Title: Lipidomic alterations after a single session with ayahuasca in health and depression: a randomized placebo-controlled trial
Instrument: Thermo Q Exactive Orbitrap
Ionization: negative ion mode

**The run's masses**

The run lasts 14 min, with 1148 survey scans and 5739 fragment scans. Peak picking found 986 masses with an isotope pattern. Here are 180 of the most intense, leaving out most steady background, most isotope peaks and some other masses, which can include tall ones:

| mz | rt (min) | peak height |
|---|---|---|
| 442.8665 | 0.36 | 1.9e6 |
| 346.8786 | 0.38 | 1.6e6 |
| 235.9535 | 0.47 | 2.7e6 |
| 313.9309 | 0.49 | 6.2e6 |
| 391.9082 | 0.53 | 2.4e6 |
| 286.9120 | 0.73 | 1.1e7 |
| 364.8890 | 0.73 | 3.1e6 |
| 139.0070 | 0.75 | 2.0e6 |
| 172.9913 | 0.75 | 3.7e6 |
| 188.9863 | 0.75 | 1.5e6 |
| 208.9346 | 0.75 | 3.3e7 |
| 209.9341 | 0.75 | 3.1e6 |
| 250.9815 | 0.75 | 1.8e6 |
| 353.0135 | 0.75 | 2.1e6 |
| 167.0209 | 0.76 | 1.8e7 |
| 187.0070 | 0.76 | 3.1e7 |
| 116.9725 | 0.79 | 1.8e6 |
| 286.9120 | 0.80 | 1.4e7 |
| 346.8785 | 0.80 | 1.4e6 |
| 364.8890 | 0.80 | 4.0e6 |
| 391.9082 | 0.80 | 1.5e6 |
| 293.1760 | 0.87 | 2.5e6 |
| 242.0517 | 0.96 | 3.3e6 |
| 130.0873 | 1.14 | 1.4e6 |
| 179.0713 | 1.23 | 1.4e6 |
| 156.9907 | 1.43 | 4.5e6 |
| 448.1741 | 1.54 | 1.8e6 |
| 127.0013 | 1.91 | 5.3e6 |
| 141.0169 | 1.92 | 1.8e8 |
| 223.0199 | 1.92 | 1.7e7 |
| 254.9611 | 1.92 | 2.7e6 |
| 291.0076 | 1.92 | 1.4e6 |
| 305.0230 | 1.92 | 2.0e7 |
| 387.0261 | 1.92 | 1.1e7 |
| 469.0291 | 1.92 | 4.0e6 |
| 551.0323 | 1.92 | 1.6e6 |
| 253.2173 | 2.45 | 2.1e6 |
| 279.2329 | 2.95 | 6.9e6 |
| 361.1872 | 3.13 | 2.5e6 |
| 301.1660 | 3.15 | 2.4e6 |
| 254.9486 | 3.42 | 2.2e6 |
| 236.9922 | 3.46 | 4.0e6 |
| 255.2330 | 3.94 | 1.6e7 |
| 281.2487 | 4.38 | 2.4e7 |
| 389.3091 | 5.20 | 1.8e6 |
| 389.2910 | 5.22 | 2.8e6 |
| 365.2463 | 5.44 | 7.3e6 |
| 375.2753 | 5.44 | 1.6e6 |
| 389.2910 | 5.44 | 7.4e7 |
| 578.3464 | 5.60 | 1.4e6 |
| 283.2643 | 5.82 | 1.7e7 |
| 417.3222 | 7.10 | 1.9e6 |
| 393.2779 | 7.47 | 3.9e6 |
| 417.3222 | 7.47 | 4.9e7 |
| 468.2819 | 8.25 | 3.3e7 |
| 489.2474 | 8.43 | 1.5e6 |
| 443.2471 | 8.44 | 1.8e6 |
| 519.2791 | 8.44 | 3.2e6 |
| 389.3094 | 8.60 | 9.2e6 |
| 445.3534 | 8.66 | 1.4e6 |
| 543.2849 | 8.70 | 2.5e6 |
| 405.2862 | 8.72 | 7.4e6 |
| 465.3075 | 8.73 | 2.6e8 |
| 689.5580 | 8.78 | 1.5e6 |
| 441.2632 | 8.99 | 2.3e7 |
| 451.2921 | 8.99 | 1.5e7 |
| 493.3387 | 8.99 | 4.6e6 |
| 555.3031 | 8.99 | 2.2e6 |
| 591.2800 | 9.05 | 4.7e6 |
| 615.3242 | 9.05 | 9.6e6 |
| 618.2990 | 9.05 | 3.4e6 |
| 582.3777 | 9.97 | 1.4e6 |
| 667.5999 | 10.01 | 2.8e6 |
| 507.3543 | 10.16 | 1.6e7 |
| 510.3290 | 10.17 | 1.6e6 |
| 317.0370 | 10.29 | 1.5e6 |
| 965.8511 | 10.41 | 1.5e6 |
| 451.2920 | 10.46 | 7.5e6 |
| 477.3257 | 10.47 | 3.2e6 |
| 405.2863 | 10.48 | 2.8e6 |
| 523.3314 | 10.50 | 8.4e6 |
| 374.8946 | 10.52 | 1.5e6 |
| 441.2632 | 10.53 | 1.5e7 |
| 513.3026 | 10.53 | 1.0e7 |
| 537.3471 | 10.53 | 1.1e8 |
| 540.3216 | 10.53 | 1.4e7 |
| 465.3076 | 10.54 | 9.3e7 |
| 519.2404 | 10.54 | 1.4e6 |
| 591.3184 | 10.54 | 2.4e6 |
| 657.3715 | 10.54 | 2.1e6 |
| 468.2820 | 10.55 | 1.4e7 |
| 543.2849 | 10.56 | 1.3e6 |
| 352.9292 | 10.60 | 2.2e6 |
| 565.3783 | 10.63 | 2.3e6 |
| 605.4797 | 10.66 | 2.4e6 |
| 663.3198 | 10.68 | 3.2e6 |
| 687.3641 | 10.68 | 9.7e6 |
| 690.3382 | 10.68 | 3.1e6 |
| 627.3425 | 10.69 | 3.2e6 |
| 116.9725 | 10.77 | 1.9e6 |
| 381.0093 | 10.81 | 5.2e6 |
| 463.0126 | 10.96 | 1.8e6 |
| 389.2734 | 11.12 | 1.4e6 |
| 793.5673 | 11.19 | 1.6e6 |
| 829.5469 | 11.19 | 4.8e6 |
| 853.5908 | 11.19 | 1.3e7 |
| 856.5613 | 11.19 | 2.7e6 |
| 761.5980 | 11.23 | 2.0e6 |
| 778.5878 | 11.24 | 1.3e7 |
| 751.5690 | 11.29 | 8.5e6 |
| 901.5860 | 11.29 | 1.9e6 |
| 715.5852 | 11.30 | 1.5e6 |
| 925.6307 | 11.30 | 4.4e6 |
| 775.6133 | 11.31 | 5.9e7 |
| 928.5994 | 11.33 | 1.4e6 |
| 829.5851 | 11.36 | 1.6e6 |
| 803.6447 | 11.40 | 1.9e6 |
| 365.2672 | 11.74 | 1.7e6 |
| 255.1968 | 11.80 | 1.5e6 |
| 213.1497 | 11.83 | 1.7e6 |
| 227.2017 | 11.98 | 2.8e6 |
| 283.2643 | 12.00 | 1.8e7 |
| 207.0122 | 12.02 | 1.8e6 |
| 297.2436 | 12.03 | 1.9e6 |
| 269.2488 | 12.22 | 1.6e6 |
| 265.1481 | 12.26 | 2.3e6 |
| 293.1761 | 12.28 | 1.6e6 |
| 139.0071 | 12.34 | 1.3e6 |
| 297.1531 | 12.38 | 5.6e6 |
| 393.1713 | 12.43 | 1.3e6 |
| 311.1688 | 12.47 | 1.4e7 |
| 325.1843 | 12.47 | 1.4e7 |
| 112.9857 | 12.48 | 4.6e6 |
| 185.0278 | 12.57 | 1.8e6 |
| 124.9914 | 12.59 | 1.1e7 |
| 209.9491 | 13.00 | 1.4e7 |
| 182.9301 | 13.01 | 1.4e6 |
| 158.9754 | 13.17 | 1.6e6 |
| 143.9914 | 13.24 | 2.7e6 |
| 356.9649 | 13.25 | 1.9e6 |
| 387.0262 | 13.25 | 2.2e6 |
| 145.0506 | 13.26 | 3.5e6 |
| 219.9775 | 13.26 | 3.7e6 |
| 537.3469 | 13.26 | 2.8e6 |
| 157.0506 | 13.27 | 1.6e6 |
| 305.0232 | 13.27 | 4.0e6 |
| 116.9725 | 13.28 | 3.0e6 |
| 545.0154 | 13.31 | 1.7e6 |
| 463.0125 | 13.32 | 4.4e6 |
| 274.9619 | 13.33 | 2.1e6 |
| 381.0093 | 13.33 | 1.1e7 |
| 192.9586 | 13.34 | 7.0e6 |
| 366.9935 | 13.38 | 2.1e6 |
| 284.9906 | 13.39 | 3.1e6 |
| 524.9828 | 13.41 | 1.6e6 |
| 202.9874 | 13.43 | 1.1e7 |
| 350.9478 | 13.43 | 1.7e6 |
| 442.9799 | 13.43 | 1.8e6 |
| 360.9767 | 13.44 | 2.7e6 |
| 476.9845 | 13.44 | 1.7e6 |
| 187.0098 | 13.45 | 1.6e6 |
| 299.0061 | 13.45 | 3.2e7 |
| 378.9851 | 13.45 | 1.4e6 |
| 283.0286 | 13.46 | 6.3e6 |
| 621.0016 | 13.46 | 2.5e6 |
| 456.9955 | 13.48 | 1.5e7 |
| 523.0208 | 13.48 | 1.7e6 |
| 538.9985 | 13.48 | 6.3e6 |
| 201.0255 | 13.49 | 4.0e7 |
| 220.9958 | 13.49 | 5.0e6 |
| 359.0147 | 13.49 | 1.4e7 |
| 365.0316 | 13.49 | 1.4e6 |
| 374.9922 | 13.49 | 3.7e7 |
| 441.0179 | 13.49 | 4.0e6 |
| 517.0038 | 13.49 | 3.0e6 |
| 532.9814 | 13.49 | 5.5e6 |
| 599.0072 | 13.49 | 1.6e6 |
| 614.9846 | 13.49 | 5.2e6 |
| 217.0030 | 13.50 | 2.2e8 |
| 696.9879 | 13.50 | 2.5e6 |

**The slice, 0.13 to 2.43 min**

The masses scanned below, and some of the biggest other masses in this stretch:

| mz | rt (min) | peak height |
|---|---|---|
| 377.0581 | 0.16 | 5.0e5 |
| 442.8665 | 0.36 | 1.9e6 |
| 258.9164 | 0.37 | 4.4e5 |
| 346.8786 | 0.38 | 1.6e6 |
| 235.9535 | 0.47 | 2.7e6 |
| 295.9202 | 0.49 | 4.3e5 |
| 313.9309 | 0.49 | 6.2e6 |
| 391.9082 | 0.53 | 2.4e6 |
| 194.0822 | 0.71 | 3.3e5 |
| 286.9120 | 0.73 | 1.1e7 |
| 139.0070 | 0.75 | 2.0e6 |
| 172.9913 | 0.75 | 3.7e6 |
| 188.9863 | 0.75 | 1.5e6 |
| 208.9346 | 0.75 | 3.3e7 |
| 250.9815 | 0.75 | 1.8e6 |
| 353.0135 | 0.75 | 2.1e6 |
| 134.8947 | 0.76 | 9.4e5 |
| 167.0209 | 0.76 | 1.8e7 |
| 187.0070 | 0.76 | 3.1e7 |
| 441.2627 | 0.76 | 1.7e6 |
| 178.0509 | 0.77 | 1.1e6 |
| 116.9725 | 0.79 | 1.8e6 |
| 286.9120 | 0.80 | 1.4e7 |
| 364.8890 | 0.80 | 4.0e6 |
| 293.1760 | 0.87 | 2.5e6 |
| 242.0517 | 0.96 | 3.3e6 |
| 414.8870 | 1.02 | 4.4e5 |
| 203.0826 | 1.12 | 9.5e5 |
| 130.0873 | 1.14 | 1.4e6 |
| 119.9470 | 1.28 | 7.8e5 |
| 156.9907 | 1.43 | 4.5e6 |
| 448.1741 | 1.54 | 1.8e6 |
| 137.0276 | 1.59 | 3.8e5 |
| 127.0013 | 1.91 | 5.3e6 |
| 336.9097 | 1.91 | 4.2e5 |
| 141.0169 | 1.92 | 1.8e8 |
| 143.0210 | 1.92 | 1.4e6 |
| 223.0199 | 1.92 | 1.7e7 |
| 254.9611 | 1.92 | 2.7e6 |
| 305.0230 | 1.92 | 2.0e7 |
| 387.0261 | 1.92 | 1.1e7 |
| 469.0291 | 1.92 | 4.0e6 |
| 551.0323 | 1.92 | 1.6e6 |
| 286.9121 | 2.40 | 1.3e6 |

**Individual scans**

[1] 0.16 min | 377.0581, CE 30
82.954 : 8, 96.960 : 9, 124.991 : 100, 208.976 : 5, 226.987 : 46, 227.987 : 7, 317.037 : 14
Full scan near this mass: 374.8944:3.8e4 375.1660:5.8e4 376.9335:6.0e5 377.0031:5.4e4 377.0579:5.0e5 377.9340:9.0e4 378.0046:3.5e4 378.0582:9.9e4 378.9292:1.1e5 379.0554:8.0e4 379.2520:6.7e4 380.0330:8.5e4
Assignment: Formula candidates: C14H18ClN2O6S-, score 0.16. The spectrum may be mixed.

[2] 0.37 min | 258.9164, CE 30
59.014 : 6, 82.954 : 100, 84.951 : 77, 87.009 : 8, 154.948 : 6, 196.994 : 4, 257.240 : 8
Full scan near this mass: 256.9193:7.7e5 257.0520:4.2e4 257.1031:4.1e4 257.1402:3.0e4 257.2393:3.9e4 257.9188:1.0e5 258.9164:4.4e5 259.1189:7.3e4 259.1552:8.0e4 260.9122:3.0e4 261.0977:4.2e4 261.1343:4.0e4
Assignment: Unassigned.

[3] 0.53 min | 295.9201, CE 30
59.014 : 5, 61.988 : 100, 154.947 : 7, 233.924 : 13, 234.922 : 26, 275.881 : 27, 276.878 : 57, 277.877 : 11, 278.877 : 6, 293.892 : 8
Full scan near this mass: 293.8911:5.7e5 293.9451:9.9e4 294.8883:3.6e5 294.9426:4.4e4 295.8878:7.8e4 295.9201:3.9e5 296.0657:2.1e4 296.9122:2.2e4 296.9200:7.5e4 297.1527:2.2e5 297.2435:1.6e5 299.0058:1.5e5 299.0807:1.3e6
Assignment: Reads as inorganic or metal-containing ion. Confidence 0.80.

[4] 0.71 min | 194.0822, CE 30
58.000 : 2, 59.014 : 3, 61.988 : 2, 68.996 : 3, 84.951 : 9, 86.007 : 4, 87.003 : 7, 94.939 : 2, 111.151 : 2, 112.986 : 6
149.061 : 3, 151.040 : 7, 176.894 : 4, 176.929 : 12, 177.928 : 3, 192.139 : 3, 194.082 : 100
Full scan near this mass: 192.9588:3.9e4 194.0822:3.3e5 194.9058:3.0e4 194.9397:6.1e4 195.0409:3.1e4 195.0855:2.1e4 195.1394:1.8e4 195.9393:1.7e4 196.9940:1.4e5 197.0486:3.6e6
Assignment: Ion formula probably C10H12NO3-.

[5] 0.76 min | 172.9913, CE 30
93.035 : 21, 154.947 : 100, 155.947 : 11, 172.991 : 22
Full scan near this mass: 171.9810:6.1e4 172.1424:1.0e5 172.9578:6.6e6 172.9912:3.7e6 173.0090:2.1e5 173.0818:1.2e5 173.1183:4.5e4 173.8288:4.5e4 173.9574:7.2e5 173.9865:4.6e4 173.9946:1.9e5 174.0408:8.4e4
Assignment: Composition C6H5O4S-; not identified further. Much of the strong signal is not assigned to this ion. The spectrum may be mixed.

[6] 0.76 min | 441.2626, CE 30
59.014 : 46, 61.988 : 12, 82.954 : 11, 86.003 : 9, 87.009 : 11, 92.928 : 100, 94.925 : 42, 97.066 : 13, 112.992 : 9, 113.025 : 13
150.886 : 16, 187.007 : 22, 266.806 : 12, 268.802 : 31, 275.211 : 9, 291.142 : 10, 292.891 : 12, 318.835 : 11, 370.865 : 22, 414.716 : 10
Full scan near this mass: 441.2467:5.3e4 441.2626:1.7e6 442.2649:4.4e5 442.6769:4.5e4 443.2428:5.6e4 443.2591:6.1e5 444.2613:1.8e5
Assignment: Small ions: 113.025 C5H5O3-, 97.066 C6H9O-, 87.009 C3H3O3-, 59.014 C2H3O2-.

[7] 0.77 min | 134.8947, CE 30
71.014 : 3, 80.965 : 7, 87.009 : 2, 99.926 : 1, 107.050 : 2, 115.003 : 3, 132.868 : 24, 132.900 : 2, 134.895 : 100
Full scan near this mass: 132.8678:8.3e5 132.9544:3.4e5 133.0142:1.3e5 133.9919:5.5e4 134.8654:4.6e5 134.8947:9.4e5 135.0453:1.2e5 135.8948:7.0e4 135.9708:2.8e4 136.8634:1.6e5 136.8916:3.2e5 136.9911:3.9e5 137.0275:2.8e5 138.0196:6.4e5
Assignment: Reads as inorganic or metal-containing ion. Confidence 0.80.

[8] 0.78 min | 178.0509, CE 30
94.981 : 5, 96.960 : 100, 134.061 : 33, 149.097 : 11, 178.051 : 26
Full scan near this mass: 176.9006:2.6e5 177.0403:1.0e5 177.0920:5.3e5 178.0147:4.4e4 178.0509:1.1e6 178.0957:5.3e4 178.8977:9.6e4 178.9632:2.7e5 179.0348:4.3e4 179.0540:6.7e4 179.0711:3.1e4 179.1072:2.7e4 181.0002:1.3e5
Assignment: Likely formula C9H9NO3 ([M-H]-, ion C9H8NO3-). Much of the strong signal is not assigned to this ion.

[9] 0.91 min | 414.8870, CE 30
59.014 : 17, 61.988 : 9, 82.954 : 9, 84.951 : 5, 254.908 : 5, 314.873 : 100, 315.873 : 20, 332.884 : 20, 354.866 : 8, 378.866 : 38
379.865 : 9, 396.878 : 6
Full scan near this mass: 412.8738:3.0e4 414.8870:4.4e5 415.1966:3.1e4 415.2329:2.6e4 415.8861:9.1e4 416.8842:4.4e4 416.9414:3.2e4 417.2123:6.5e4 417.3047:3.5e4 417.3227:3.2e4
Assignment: Reads as inorganic or metal-containing ion. Confidence 0.80.

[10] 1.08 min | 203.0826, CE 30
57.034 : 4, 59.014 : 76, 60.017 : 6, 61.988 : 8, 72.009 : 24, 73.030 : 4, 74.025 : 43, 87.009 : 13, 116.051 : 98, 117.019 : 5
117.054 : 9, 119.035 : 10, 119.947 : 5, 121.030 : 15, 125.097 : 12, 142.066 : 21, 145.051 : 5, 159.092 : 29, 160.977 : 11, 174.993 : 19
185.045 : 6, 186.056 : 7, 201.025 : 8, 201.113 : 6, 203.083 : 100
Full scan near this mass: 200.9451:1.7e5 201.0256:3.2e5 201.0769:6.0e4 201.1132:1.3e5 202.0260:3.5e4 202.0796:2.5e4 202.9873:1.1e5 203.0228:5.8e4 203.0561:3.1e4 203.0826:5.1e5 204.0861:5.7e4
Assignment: [M-H]- of C11H12N2O2; best candidate, uncertain: Tryptophan, NC(Cc1c[nH]c2ccccc12)C(=O)O. This spectrum alone may not be enough to confirm it. Confidence 0.57.
Peaks:
- 57.034 C3H5O-
- 59.014 C2H3O2-
- 72.009 C2H2NO2-
- 73.030 C3H5O2-
- 74.025 C2H4NO2-
- 116.051 C8H6N- (C3H5NO2 lost)
- 121.030 C7H5O2- (C4H6N2 lost)
- 142.066 C10H8N- (CH3NO2 lost)
- 159.092 C10H11N2- (CO2 lost)
- 186.056 C11H8NO2- (NH3 lost)
- 203.083 precursor
Possible structures for C11H12N2O2 [M-H]- (probability):
- Tryptophan, NC(Cc1c[nH]c2ccccc12)C(=O)O, p=0.57
- not listed, p=0.43

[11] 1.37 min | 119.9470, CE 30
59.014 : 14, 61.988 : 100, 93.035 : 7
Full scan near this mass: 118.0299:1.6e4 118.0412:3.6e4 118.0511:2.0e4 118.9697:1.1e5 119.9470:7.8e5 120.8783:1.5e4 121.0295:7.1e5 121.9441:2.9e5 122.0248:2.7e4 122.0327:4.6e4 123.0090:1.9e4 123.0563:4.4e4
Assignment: Unassigned.

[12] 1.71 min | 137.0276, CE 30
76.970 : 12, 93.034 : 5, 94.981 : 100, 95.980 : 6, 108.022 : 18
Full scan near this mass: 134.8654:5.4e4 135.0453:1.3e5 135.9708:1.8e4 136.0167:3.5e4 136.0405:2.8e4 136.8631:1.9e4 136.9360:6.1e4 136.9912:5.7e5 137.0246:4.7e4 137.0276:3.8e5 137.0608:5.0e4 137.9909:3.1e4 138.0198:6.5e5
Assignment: Precursor loses C3H6 to 94.981. Formula candidates: C4H9O3S-, score 0.58. The first would be C4H10O3S as [M-H]-. If C4H9O3S-: fragment formulas: 94.981 CH3O3S-, 76.970 CHO2S-. The spectrum may be mixed.

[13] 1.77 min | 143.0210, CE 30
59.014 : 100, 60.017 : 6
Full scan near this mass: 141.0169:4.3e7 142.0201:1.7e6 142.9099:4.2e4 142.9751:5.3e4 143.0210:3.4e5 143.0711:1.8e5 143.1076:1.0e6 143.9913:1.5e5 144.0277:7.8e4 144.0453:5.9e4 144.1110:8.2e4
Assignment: Ion formula probably C3H3N4O3-. Confidence 0.58. The spectrum may be mixed.

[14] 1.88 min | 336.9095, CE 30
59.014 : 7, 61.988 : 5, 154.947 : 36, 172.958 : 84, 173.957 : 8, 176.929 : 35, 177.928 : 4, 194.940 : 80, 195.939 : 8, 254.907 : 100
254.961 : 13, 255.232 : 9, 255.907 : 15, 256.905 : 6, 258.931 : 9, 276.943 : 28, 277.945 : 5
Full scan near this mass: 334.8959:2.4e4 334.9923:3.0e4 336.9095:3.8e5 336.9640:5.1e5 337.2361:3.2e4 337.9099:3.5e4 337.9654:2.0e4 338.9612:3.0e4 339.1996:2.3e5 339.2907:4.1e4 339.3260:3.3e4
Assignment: Reads as inorganic or metal-containing ion. Confidence 0.80. The spectrum may be mixed.

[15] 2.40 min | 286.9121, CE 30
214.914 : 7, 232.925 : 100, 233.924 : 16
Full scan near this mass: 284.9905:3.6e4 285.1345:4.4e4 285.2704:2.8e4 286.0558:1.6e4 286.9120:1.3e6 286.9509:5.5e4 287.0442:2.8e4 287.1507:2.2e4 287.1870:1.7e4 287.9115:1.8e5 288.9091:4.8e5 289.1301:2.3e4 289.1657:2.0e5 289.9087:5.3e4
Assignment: Reads as inorganic or metal-containing ion. Confidence 0.80.

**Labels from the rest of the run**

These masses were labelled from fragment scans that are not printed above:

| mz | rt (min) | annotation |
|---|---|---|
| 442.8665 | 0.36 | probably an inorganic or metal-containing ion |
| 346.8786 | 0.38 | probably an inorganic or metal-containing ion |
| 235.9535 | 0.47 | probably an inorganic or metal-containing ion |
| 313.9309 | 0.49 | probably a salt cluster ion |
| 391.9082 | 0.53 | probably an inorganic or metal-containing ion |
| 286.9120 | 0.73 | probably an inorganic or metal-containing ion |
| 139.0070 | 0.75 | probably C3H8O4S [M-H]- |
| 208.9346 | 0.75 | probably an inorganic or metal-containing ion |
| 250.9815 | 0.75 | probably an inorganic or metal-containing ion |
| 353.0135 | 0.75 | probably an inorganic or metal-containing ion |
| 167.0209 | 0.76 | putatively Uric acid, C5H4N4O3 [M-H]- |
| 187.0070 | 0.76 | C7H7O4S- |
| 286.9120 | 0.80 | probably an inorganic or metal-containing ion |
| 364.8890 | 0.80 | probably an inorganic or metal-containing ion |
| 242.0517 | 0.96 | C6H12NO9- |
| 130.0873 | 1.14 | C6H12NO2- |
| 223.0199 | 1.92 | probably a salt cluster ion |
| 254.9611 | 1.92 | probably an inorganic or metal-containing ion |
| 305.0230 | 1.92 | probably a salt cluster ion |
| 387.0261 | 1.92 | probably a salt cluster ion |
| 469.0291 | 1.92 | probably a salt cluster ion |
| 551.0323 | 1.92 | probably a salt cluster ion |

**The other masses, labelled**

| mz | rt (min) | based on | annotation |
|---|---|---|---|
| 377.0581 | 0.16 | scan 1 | not assigned |
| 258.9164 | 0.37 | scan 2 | not assigned |
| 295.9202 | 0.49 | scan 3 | probably an inorganic or metal-containing ion |
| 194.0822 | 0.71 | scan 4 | tentatively C10H12NO3- |
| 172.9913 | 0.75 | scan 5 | probably C6H5O4S- (the spectrum may be mixed) |
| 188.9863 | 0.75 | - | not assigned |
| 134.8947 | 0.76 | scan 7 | probably an inorganic or metal-containing ion |
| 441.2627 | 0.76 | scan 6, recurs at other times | not assigned (perhaps background, or a peak's tail) |
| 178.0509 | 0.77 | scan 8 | probably C9H9NO3 [M-H]- (the spectrum may be mixed) |
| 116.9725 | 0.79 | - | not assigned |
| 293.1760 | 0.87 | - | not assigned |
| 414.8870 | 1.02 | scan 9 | probably an inorganic or metal-containing ion |
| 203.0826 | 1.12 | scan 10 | tentatively Tryptophan, C11H12N2O2 [M-H]- |
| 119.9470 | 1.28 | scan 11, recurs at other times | not assigned (perhaps background, or a peak's tail) |
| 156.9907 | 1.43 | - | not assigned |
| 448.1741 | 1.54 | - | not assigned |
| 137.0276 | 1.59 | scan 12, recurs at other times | not assigned (perhaps background, or a peak's tail) |
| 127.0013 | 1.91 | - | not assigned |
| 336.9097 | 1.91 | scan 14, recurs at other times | probably an inorganic or metal-containing ion (perhaps background, or a peak's tail) |
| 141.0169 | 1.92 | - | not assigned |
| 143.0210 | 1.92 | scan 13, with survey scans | probably an isotope peak of 141.0169, and not the ion that its scan alone suggests |
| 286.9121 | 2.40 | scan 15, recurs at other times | probably an inorganic or metal-containing ion (perhaps background, or a peak's tail) |